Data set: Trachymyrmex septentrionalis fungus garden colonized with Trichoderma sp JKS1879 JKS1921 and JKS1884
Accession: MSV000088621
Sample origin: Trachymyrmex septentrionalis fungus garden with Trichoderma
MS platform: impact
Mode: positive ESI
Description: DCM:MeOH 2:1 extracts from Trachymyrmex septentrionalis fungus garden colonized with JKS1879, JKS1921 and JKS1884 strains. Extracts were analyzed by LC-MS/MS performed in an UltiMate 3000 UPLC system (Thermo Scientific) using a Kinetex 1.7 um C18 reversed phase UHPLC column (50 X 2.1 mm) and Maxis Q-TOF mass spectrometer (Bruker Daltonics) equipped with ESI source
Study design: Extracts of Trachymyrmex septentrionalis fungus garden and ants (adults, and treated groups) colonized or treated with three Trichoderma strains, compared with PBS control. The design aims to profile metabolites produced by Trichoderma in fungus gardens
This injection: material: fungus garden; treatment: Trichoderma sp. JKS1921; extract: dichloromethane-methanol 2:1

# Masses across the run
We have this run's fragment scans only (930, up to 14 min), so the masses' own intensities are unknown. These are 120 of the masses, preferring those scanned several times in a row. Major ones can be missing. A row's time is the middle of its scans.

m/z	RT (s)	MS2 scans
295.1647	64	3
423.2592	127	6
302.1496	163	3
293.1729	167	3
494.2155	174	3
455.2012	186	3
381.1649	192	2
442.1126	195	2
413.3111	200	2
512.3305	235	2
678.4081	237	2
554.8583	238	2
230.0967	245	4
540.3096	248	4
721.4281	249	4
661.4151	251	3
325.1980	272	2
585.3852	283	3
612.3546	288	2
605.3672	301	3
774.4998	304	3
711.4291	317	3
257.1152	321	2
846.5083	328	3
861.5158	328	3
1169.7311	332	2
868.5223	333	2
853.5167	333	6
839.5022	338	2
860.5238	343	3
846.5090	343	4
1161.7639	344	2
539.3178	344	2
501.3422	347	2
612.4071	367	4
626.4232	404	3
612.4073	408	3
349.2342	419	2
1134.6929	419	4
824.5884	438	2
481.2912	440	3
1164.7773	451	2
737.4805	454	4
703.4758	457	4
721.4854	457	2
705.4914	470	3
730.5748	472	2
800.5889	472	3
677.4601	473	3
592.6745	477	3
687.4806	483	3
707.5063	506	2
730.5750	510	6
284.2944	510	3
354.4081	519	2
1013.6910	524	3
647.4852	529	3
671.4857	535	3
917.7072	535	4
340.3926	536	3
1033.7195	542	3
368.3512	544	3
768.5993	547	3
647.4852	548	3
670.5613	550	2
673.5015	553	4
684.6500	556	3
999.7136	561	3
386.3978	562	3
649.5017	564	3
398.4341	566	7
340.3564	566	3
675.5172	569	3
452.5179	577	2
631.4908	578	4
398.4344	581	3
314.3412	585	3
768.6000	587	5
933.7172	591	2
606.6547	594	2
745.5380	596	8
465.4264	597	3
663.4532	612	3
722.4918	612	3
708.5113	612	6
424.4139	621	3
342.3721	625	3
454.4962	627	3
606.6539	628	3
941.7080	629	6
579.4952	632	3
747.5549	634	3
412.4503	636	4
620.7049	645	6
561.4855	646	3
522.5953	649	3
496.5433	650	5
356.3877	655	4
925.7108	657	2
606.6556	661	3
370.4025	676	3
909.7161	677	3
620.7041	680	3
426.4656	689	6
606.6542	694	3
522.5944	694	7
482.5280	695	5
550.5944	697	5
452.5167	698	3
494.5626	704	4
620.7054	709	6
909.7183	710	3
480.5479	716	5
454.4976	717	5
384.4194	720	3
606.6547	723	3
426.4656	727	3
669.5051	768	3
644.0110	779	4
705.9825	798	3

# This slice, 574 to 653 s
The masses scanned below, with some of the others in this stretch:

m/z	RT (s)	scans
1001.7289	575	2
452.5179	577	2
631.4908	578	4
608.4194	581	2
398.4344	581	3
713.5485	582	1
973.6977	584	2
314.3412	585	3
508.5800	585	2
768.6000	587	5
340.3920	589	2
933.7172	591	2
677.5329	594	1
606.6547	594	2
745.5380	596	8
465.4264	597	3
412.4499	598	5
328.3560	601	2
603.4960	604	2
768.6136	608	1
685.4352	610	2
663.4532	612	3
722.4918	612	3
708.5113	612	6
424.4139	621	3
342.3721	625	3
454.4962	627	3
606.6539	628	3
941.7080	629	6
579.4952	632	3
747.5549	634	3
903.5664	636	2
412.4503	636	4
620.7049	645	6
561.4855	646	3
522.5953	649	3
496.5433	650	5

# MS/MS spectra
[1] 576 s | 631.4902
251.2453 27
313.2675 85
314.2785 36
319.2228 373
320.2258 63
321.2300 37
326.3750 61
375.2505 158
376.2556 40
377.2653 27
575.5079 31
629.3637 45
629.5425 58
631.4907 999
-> Best ion formula, uncertain: C37H68NaO6+.

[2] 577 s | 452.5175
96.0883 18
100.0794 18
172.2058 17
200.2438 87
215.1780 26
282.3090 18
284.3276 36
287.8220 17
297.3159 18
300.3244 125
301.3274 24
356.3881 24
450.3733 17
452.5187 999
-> Best ion formula, uncertain: C31H66N+.

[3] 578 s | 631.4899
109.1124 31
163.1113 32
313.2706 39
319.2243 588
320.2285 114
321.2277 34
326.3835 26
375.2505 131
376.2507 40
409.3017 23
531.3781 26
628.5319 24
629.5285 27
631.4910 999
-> Best ion formula, uncertain: C37H68NaO6+. This scan alone may not settle the call.
Peak assignments:
631.4910: C37H68NaO6+ (precursor)
375.2505: C21H36NaO4+
319.2243: C18H32NaO3+
163.1113: C9H16NaO+

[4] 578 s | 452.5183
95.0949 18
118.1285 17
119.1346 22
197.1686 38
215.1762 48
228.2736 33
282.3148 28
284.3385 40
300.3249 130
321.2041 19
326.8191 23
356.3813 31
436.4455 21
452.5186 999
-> Best ion formula, uncertain: C31H66N+.

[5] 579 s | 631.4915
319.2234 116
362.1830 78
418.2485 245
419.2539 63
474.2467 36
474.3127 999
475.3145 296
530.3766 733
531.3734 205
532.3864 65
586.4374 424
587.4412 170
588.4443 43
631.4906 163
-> Best ion formula, uncertain: C37H68NaO6+. This scan alone may not settle the call. Much of the strong signal is not assigned to this ion.

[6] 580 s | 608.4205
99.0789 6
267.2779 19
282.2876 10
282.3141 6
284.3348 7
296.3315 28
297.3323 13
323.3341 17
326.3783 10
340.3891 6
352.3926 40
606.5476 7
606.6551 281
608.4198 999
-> Best ion formula, uncertain: C36H60NNaO3P+. Another ion of the same compound would help confirm this.

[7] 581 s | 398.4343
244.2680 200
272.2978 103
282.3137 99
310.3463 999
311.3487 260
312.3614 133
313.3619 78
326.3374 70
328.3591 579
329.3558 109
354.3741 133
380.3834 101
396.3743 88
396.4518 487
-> Best ion formula, uncertain: C26H56NO+. This scan alone may not settle the call.
Peak assignments:
354.3741: C23H48NO+
328.3591: C21H46NO+
310.3463: C21H44N+
272.2978: C17H38NO+

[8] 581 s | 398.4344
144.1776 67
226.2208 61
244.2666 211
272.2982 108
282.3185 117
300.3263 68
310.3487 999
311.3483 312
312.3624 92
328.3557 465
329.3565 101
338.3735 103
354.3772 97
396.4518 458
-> Best ion formula, uncertain: C26H56NO+. This scan alone may not settle the call.

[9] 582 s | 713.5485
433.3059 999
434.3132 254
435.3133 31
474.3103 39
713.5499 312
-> Candidate ion formulas, none certain: C43H73N2O6+, score 0.08. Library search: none.

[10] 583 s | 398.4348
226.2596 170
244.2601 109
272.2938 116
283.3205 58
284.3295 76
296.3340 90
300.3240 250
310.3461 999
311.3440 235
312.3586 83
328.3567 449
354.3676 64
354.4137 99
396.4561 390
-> Best ion formula, uncertain: C26H56NO+. This scan alone may not settle the call.
Peak assignments:
354.4137: C24H52N+
328.3567: C21H46NO+
310.3461: C21H44N+
296.3340: C20H42N+

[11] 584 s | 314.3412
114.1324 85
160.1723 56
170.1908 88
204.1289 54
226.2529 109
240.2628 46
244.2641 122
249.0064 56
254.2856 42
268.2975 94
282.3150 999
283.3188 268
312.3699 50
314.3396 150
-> Candidate ion formulas, none certain: C20H44NO+, score 0.66. The first would be C20H43NO as [M+H]+. Assuming C20H44NO+: assigned ions: 282.3150 C19H40N+, 254.2856 C17H36N+, 244.2641 C15H34NO+, 226.2529 C15H32N+, 170.1908 C11H24N+. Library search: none.

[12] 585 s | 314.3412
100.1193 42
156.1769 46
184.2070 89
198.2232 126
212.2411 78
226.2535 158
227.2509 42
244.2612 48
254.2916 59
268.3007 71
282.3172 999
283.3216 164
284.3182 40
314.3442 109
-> Precursor loses CH4O to 282.3172. Candidate ion formulas, none certain: C20H44NO+, score 0.77. The first would be C20H43NO as [M+H]+. Assuming C20H44NO+: fragments: 282.3172 C19H40N+, 268.3007 C18H38N+, 226.2535 C15H32N+, 198.2232 C13H28N+, 184.2070 C12H26N+. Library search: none.

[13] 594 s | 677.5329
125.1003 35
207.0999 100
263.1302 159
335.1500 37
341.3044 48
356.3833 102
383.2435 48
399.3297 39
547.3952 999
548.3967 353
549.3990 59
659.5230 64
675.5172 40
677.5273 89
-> Candidate ion formulas, none certain: C36H73N2O9+, score 0.08. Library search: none.

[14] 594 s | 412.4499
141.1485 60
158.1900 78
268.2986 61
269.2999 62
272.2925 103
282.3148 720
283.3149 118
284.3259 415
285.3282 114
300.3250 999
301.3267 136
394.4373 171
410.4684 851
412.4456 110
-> The ion is C27H58NO+. This scan alone may not settle the call.

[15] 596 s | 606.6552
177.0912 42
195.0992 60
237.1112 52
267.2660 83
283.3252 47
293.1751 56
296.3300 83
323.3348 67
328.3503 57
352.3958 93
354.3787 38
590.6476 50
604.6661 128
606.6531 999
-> Reads as siloxane background ion. This scan alone may not settle the call.

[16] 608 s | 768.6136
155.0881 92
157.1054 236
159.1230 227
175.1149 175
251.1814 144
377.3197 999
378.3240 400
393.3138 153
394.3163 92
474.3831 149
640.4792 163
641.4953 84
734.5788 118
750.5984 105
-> Best ion formula, uncertain: C48H82NO6+. This scan alone may not settle the call.
Peak assignments:
734.5788: C47H76NO5+
474.3831: C26H52NO6+
394.3163: C20H44NO6+
377.3197: C28H41+
251.1814: C19H23+

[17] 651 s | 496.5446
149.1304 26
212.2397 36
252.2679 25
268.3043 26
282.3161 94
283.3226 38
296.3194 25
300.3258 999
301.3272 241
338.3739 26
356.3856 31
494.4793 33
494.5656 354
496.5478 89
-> The ion is C33H70NO+.
Peak assignments:
496.5478: C33H70NO+ (precursor)
300.3258: C19H42NO+
282.3161: C19H40N+

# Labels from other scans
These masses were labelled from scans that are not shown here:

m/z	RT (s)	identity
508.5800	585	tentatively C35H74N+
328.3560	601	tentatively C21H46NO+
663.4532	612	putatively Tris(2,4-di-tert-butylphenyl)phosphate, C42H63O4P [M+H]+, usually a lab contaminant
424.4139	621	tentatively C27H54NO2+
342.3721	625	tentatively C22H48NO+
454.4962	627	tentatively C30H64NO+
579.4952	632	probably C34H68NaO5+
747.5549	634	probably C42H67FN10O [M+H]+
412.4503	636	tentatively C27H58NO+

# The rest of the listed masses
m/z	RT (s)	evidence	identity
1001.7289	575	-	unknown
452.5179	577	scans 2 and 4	tentatively C31H66N+
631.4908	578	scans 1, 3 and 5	tentatively C37H68NaO6+
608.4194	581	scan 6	tentatively C36H60NNaO3P+
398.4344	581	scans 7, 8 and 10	tentatively C26H56NO+
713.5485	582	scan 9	unknown
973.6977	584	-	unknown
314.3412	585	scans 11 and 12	unknown
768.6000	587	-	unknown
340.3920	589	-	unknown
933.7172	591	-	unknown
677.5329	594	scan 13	unknown
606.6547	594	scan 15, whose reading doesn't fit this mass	unknown
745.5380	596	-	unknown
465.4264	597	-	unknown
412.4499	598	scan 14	probably C27H58NO+
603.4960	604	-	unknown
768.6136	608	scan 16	tentatively C48H82NO6+
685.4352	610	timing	probably [M+Na]+ of the molecule that gives 663.4532 (putatively Tris(2,4-di-tert-butylphenyl)phosphate), usually a lab contaminant
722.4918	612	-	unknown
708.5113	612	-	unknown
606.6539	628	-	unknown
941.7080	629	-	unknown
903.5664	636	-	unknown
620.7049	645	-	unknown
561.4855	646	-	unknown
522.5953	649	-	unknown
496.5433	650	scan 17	C33H70NO+

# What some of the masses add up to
- At 612 s, 2 masses probably come from one molecule, putatively Tris(2,4-di-tert-butylphenyl)phosphate (C42H63O4P), usually a lab contaminant: 663.4532 [M+H]+ and 685.4352 [M+Na]+.